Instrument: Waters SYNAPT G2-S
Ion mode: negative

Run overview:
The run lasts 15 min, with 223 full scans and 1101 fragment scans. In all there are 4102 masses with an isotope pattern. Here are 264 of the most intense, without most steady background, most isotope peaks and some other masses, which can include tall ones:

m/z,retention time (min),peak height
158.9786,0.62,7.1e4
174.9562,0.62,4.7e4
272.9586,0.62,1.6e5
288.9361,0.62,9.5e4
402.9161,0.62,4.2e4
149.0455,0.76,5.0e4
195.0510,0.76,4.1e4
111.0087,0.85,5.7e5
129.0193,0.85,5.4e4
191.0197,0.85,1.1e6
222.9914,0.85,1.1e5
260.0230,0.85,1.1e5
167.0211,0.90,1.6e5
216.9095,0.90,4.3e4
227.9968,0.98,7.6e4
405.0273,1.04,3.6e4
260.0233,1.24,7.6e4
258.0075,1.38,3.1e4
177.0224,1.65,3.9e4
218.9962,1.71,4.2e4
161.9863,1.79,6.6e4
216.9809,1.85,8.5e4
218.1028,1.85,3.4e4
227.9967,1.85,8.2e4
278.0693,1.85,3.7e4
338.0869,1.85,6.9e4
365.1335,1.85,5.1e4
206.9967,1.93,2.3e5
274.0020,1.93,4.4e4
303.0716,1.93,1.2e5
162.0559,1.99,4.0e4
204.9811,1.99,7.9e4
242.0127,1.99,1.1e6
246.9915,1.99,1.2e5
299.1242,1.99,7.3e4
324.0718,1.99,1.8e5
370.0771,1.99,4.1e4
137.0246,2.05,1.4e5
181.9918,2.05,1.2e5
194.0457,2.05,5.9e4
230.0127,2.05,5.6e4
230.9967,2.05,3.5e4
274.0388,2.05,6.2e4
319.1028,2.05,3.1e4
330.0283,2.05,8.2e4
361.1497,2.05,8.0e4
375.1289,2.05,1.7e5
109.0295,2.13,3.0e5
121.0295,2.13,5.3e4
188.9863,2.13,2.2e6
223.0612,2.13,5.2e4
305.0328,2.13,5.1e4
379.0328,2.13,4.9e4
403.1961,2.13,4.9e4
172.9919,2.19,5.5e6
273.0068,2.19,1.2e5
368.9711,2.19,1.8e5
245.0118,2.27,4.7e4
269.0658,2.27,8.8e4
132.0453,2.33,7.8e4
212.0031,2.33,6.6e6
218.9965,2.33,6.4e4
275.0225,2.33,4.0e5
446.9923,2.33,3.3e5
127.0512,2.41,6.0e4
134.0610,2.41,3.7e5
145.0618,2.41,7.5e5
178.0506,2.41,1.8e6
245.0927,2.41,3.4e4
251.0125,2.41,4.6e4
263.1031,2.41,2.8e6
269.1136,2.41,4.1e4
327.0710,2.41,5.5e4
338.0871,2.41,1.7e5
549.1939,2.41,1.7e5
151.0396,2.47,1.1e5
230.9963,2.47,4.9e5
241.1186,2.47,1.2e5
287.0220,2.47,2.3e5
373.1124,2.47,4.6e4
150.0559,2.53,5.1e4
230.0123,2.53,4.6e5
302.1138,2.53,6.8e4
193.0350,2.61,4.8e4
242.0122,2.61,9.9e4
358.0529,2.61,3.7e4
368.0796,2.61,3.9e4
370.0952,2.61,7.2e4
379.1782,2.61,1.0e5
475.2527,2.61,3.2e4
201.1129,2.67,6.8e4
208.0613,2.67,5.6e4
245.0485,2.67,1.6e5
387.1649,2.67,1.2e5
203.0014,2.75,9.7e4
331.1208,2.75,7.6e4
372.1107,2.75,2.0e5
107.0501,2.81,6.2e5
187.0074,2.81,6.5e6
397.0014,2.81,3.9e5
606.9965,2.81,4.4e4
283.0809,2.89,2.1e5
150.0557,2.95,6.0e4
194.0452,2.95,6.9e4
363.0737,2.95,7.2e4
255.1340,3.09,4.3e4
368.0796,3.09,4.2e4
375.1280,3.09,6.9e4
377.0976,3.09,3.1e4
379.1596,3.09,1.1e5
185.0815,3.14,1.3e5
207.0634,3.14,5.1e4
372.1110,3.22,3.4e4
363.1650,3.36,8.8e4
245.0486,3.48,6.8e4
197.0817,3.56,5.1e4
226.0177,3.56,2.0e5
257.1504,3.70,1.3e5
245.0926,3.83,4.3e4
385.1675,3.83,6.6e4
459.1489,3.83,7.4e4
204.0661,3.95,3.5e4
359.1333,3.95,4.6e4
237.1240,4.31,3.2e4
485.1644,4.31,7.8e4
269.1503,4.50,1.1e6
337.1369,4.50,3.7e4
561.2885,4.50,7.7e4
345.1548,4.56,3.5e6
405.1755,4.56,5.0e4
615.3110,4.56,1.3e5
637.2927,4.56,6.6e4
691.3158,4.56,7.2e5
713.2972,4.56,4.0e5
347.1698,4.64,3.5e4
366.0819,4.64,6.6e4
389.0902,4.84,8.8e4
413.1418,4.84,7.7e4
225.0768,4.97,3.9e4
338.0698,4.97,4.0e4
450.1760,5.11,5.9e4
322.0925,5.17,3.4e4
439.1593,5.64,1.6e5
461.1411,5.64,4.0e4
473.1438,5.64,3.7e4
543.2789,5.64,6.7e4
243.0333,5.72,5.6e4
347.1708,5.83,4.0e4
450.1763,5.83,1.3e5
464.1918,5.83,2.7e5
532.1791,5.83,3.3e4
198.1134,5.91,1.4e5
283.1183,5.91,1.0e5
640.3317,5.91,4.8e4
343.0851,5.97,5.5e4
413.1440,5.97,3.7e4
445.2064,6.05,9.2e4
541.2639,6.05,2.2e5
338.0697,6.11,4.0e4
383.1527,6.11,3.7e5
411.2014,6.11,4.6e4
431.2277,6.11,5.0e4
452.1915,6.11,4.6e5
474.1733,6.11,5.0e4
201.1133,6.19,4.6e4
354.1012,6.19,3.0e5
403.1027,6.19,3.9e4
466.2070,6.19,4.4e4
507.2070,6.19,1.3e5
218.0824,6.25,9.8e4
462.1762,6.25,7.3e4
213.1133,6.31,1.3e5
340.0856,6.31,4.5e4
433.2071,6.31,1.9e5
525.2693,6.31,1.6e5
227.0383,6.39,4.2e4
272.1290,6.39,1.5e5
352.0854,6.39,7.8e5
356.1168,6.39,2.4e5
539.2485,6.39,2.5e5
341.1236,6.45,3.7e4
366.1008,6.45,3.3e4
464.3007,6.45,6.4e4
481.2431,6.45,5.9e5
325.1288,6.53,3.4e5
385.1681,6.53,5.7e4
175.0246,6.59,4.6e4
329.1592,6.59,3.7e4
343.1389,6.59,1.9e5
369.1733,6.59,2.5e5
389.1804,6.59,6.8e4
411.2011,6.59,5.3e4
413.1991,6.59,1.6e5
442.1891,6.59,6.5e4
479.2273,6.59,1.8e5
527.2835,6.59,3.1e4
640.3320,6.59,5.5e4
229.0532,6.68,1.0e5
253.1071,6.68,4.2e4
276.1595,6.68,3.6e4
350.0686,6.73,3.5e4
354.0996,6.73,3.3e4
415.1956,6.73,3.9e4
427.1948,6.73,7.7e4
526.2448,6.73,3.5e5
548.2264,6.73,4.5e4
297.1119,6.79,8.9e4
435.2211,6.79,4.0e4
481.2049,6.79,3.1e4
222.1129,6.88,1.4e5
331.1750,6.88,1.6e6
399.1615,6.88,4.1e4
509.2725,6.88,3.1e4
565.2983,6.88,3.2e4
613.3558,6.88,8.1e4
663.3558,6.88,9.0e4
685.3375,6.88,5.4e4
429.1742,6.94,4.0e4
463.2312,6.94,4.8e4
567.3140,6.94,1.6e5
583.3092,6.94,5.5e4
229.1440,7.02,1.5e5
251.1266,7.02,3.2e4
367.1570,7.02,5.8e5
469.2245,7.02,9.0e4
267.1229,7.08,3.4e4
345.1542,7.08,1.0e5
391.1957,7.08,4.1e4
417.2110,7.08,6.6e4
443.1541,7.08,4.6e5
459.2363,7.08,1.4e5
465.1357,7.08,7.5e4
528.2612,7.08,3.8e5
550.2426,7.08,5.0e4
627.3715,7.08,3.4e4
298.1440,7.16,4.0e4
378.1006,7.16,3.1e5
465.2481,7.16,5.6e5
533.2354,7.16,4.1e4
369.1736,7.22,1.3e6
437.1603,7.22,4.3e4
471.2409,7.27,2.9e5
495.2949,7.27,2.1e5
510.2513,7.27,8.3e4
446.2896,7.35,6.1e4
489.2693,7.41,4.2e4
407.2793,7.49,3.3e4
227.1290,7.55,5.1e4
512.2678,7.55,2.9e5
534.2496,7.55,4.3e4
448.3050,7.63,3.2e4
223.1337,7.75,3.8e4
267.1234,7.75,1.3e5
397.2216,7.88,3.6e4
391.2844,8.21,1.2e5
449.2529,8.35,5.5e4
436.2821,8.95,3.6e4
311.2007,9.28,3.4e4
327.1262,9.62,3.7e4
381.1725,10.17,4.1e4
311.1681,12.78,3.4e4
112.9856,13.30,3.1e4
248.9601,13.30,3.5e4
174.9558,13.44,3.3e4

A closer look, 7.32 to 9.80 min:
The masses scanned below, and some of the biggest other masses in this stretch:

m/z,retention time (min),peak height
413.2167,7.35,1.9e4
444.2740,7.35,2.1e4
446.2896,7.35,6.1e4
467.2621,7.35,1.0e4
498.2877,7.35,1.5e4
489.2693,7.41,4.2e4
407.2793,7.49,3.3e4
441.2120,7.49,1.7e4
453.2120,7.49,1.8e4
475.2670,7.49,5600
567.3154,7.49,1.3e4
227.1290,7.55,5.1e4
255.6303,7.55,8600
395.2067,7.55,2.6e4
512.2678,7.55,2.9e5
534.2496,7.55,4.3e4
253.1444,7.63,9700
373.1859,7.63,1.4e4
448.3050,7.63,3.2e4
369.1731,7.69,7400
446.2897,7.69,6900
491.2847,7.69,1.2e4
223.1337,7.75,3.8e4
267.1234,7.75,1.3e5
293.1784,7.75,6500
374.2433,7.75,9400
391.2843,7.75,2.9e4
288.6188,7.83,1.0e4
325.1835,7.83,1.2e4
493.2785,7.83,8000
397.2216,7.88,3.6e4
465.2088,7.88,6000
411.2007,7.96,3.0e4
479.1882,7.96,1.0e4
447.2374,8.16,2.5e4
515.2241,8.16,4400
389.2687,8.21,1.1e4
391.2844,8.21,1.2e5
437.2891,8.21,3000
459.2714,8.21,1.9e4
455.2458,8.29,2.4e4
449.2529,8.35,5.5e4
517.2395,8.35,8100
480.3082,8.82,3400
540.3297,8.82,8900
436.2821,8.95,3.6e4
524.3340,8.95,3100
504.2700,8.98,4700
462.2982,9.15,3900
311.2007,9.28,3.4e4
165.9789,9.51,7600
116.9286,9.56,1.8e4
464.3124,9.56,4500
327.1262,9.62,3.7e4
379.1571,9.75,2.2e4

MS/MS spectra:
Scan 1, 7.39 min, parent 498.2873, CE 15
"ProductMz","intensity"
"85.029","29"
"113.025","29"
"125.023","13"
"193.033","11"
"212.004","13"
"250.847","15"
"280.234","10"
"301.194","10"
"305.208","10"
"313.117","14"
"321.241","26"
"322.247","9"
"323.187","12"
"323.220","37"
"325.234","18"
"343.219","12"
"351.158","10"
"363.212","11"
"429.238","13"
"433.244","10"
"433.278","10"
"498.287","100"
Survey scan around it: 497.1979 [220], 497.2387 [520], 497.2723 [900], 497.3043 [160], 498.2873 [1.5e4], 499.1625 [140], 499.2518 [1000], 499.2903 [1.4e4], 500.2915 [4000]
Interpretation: Unassigned.

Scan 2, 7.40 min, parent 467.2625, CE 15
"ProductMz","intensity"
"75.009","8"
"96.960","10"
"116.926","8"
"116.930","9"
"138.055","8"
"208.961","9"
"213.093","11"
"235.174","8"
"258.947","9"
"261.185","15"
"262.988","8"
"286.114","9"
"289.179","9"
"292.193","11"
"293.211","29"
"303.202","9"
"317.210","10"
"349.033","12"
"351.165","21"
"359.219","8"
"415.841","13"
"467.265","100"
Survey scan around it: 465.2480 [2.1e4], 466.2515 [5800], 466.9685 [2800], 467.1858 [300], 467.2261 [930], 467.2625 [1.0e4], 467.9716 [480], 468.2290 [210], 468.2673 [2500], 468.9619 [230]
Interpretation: No annotation.

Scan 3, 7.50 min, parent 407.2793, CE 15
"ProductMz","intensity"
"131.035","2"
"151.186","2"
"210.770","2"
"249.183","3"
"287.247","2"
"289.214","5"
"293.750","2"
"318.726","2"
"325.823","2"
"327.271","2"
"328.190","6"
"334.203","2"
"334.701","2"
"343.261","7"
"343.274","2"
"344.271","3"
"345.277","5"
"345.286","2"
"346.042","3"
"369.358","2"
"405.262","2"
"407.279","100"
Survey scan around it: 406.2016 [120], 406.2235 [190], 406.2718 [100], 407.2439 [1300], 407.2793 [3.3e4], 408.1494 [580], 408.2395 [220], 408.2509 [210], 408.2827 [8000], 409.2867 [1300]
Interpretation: Ion formula probably C24H39O5-.

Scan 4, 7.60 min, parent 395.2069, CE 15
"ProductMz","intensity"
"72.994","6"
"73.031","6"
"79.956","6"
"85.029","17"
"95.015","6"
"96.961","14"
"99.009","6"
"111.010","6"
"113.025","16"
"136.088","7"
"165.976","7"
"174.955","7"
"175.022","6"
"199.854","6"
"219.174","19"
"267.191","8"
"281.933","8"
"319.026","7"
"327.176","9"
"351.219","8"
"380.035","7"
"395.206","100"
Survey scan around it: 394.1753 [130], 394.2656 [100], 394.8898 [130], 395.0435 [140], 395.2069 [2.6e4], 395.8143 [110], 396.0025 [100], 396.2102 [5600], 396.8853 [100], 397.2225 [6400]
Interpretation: Ion formula probably C21H31O7-.

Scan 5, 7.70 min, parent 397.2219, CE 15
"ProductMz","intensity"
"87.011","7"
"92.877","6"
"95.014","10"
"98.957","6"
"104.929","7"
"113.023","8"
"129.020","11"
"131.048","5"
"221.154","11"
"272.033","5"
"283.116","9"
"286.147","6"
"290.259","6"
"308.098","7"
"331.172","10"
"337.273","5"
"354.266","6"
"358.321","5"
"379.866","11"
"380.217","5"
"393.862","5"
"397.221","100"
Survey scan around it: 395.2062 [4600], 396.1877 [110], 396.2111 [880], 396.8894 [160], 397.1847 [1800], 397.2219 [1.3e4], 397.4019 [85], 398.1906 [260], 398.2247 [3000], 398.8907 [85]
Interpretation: Ion formula probably C21H33O7-.

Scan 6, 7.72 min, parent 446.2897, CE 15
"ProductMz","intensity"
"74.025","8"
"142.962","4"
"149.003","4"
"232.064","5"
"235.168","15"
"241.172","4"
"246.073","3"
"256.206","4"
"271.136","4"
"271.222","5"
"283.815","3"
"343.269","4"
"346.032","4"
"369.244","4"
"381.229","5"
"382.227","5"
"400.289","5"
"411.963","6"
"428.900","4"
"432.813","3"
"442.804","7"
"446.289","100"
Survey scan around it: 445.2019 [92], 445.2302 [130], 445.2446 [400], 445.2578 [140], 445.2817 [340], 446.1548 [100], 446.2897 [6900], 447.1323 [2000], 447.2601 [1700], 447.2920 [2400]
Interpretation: Ion formula probably C26H40NO5-.

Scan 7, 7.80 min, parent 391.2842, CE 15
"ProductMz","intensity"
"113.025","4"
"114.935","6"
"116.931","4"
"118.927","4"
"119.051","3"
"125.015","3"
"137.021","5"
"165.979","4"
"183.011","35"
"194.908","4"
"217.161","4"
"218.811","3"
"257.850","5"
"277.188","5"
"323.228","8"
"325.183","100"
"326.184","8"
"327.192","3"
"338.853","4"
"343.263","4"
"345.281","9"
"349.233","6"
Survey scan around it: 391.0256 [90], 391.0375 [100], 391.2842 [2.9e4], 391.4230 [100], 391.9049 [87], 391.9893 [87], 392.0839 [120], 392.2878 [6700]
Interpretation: Ion formula probably C24H39O4-. Some main peaks are unassigned, so the spectrum may be mixed.

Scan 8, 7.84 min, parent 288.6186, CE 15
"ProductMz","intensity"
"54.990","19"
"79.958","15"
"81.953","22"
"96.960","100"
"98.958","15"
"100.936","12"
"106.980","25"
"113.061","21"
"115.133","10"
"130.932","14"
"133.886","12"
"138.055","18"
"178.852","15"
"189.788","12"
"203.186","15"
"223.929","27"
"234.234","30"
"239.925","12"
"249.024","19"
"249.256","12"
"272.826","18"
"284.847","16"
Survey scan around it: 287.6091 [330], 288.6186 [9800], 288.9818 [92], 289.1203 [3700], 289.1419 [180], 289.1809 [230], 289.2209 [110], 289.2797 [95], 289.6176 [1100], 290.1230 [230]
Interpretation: Likely multiply charged ion. Another ion of the same compound would help confirm this.

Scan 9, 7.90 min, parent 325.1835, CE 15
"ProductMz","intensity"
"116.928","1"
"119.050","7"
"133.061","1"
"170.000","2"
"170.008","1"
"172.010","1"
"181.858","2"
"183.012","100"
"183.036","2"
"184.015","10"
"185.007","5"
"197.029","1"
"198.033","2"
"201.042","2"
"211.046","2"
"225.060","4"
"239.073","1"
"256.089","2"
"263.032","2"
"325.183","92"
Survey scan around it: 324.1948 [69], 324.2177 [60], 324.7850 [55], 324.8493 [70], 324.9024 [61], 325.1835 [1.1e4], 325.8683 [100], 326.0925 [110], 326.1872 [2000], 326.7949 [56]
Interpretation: Likely formula C18H30O3S ([M-H]-, ion C18H29O3S-). Likely class: Benzene and substituted derivatives. A better scan would help confirm this.
Peak assignments: 325.183 C18H29O3S- precursor; 225.060 C11H13O3S-; 183.012 C8H7O3S-; 119.050 C8H7O-
Chance of each structure for C18H30O3S [M-H]-: 4-dodecan-3-ylbenzenesulfonic acid, CCCCCCCCCC(CC)c1ccc(S(=O)(=O)O)cc1: 0.16; 4-dodecan-6-ylbenzenesulfonic acid, CCCCCCC(CCCCC)c1ccc(S(=O)(=O)O)cc1: 0.11; 4-dodecan-2-ylbenzenesulfonic acid, CCCCCCCCCCC(C)c1ccc(S(=O)(=O)O)cc1: 0.06; Dodecylbenzenesulfonic acid, CCCCCCCCCCCCc1ccc(S(=O)(=O)O)cc1: 0.05; none of these: 0.62

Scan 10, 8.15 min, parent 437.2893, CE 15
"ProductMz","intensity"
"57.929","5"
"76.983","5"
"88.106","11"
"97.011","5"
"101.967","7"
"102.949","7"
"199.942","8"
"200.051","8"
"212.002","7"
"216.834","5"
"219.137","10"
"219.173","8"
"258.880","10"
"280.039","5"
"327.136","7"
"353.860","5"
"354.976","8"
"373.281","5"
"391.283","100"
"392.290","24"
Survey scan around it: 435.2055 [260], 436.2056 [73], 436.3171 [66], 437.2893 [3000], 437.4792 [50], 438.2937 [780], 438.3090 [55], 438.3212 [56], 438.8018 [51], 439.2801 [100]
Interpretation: Ion formula probably C25H41O6-.
Peak assignments: 391.283 C24H39O4-

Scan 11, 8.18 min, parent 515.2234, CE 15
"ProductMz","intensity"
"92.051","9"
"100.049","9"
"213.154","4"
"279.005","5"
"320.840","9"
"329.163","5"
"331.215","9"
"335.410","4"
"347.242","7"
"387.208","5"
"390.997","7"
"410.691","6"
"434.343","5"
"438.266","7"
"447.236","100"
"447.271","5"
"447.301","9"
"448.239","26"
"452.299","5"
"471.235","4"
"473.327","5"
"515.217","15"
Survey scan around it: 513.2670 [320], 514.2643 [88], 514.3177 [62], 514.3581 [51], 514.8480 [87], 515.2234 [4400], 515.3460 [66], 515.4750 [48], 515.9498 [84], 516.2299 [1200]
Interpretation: Ion formula probably C26H36NaO9-. Another ion of the same compound would help confirm this.
Peak assignments: 471.235 C25H36NaO7-; 331.215 C17H31O6-; 329.163 C16H25O7-

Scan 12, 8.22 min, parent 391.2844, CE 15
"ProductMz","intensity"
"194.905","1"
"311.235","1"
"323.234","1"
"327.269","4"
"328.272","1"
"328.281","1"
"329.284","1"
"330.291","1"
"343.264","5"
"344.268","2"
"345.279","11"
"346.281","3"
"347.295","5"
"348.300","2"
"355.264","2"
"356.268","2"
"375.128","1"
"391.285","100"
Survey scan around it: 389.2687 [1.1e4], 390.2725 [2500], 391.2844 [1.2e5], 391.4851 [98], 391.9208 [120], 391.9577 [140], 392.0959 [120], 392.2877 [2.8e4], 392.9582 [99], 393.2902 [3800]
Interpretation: Appears at about the same time as scan 10, and together they fit one molecule, C24H40O4, as [M+HCOO]- there and [M-H]- here. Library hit: Deoxycholic acid; C24H40O4; [M-H]-; CC(CCC(=O)O)C1CCC2C3CCC4CC(O)CCC4(C)C3CC(O)C12C.
Peak assignments: 391.285 C24H39O4- precursor; 355.264 C24H35O2-; 347.295 C23H39O2-; 345.279 C23H37O2-; 343.264 C23H35O2-; 329.284 C23H37O-; 327.269 C23H35O-

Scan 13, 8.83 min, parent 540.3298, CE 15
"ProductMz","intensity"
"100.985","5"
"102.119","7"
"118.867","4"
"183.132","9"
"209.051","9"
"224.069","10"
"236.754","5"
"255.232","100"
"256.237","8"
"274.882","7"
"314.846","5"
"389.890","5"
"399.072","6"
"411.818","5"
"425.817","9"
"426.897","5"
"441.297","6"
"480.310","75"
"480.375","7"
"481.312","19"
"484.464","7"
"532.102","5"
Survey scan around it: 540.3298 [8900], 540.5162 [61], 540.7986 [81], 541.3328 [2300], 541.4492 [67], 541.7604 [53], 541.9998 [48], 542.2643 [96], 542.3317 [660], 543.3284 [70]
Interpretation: LPC 16:0, C24H50NO7P, [M+HCOO]-; lysophosphatidylcholine by its class-specific fragments. Branching and the place of the chain on the backbone are not determined.
Peak assignments: 480.310 C23H47NO7P-; 441.297 C21H46O7P-; 255.232 C16H31O2-; 224.069 C7H15NO5P-

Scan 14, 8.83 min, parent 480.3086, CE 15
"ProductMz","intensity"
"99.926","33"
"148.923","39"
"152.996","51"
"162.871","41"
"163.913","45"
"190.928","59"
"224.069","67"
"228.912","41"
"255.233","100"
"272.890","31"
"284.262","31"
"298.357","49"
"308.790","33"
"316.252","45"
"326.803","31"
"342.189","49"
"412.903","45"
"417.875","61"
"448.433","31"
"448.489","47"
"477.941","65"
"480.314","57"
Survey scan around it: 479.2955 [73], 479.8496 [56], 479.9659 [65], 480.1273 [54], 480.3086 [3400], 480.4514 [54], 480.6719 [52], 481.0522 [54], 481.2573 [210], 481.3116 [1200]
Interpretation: Comes out with scan 13, which has this ion among its fragments, so it may be a piece formed before the scan. From this scan alone: Composition C23H47NO7P-; not identified further. Another ion of the same compound would help confirm this. Some main peaks are unassigned, so the spectrum may be mixed.

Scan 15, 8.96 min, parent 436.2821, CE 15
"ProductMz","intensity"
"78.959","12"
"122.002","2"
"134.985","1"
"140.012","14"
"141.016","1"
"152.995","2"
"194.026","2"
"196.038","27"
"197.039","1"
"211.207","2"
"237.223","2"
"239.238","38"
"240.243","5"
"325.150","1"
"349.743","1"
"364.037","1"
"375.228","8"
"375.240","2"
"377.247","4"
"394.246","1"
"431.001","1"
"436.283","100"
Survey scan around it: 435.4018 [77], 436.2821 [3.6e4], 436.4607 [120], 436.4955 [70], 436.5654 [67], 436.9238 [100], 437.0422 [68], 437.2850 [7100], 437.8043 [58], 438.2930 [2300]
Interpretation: Composition C21H43NO6P-; not identified further. Likely class: Glycerophospholipids.
Peak assignments: 436.283 C21H43NO6P- precursor; 377.247 C19H38O5P-; 375.228 C19H36O5P-; 239.238 C16H31O-; 237.223 C16H29O-; 211.207 C14H27O-; 196.038 C5H11NO5P-; 152.995 C3H6O5P-; 140.012 C2H7NO4P-; 122.002 C2H5NO3P-; 78.959 O3P-

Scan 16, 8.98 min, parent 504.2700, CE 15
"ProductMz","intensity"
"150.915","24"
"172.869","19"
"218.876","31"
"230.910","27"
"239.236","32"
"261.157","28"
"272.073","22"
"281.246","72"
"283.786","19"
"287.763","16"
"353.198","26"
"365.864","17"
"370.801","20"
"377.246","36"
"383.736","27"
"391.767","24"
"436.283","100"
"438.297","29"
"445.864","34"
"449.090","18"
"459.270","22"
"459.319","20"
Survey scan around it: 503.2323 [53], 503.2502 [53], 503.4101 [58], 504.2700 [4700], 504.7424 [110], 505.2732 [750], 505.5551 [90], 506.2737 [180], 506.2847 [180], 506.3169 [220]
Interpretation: Ion formula probably C22H44NNaO8P-. Another ion of the same compound would help confirm this.

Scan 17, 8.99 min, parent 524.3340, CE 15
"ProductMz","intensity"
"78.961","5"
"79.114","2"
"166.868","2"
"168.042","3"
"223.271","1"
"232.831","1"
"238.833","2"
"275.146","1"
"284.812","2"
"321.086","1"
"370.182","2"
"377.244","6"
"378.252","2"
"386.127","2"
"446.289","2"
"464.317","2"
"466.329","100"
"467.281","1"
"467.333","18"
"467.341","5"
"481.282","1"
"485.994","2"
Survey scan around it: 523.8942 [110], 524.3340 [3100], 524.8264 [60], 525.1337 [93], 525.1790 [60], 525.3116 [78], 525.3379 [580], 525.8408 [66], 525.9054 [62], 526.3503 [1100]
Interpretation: Candidate ion formulas, none certain: C27H46N3O7-, score 0.11.

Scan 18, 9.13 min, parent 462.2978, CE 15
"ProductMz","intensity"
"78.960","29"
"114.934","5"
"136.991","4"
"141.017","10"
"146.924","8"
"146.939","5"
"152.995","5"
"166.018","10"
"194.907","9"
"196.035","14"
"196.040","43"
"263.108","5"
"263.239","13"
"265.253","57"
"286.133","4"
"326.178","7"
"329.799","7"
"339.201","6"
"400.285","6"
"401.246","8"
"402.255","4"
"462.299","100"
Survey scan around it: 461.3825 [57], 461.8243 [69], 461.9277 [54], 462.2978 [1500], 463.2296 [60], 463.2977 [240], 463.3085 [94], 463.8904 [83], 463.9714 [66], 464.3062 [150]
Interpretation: Ion formula probably C23H45NO6P-.

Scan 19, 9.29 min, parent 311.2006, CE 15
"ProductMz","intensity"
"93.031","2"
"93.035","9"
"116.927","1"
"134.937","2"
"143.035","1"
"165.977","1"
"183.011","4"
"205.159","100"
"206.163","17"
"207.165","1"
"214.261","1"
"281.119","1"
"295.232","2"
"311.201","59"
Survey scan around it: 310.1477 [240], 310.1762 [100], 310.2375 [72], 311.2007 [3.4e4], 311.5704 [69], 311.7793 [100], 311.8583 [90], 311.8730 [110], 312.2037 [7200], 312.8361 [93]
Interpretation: Likely formula C21H28O2 ([M-H]-, ion C21H27O2-). Likely class: Benzene and substituted derivatives.
Peak assignments: 311.201 C21H27O2- precursor; 205.159 C14H21O-; 93.035 C6H5O-
Chance of each structure for C21H28O2 [M-H]-: CC(C)(C)c1cc(Cc2ccccc2O)c(O)c(C(C)(C)C)c1 (in silico): 0.14; 2,6-ditert-butyl-4-[(2-hydroxyphenyl)methyl]phenol, CC(C)(C)c1cc(Cc2ccccc2O)cc(C(C)(C)C)c1O: 0.09; none of these: 0.77

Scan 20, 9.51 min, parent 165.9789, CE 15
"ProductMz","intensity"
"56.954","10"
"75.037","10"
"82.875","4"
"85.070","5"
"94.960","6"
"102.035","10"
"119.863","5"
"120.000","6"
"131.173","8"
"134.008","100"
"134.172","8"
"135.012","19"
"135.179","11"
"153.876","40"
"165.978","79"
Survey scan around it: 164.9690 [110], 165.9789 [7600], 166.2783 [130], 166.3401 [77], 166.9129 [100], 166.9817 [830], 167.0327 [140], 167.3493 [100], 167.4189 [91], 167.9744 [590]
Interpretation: 2-Mercaptobenzothiazole, Sc1nc2ccccc2s1; C7H5NS2, [M-H]-. No standard was run. Likely class: Benzothiazoles.
Peak assignments: 165.978 C7H4NS2- precursor; 134.008 C7H4NS-; 102.035 C7H4N-
Chance of each structure for C7H5NS2 [M-H]-: 2-Mercaptobenzothiazole, Sc1nc2ccccc2s1: 1.00; none of these: 0.00

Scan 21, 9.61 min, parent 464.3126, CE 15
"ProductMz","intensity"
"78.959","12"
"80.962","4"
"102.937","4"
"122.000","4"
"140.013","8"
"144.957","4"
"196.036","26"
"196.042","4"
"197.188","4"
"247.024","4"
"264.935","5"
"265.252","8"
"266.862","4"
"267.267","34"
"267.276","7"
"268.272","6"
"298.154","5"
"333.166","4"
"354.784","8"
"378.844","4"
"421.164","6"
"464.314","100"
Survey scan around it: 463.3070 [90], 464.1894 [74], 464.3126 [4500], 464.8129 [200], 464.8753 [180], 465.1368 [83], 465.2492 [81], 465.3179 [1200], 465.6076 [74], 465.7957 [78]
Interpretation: Ion formula probably C23H47NO6P-.

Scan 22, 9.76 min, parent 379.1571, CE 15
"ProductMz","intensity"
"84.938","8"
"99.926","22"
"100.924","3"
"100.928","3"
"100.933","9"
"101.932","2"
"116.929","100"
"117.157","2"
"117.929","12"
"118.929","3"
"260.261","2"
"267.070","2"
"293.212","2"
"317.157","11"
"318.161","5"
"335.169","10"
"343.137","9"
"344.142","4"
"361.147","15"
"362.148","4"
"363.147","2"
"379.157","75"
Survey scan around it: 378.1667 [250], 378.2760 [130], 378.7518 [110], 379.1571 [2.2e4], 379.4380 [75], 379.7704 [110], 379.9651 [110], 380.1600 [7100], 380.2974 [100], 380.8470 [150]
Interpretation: Likely metal adduct ion.

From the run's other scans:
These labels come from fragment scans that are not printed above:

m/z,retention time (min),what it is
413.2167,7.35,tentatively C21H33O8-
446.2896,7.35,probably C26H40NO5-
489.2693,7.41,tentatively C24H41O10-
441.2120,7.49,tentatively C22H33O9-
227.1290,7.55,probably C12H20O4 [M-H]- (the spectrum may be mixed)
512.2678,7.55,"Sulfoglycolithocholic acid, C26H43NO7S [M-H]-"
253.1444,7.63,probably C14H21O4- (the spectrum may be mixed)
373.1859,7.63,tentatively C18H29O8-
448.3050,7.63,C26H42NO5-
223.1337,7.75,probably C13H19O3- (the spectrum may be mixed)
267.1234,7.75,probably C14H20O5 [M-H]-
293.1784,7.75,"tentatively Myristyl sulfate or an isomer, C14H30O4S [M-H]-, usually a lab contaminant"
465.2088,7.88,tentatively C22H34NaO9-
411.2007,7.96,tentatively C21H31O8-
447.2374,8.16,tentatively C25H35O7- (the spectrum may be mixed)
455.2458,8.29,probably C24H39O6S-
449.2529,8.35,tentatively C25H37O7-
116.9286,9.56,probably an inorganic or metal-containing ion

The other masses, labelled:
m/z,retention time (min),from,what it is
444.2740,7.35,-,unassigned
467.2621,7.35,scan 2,unassigned
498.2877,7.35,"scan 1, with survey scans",probably an isotope peak of 495.2949
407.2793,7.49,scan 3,tentatively C24H39O5-
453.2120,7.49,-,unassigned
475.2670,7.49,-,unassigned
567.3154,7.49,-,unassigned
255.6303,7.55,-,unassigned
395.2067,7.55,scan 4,tentatively C21H31O7-
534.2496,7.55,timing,probably [M+Na-2H]- of the molecule that gives 512.2678 (Sulfoglycolithocholic acid)
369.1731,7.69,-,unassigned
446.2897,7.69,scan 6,tentatively C26H40NO5-
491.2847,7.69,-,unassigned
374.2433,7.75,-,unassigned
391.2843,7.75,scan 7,tentatively C24H39O4- (the spectrum may be mixed)
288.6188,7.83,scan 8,probably a multiply charged ion
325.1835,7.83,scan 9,probably C18H30O3S [M-H]-
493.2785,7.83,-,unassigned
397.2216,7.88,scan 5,tentatively C21H33O7-
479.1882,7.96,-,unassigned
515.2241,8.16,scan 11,tentatively C26H36NaO9-
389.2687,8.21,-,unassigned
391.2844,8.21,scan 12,"putatively Deoxycholic acid, C24H40O4 [M-H]-"
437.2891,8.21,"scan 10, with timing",probably [M+HCOO]- of the molecule that gives 391.2844 (putatively Deoxycholic acid)
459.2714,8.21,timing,probably [M-H+HCOONa]- of the molecule that gives 391.2844 (putatively Deoxycholic acid)
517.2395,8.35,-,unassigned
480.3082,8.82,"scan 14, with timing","C23H47NO7P-, probably an in-source fragment of the molecule that gives 540.3297 (LPC 16:0)"
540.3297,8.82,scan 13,"LPC 16:0, C24H50NO7P [M+HCOO]-"
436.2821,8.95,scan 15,C21H43NO6P-
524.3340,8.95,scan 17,unassigned
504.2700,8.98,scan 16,tentatively C22H44NNaO8P-
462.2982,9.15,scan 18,tentatively C23H45NO6P-
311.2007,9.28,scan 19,probably C21H28O2 [M-H]-
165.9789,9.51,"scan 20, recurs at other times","2-Mercaptobenzothiazole, C7H5NS2 [M-H]-, usually a lab contaminant (perhaps background, or a peak's tail)"
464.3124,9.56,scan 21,tentatively C23H47NO6P-
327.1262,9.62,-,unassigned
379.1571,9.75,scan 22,probably a metal adduct ion

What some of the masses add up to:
- At 7.55 min, 2 masses probably come from one molecule, Sulfoglycolithocholic acid (C26H43NO7S): 512.2678 [M-H]- and 534.2496 [M+Na-2H]-.
- At 8.21 min, 3 masses probably come from one molecule, putatively Deoxycholic acid (C24H40O4): 391.2844 [M-H]-, 437.2891 [M+HCOO]- and 459.2714 [M-H+HCOONa]-.
- At 8.82 min, 2 masses probably come from one molecule, LPC 16:0 (C24H50NO7P): 540.3297 [M+HCOO]- and 480.3082 fragment.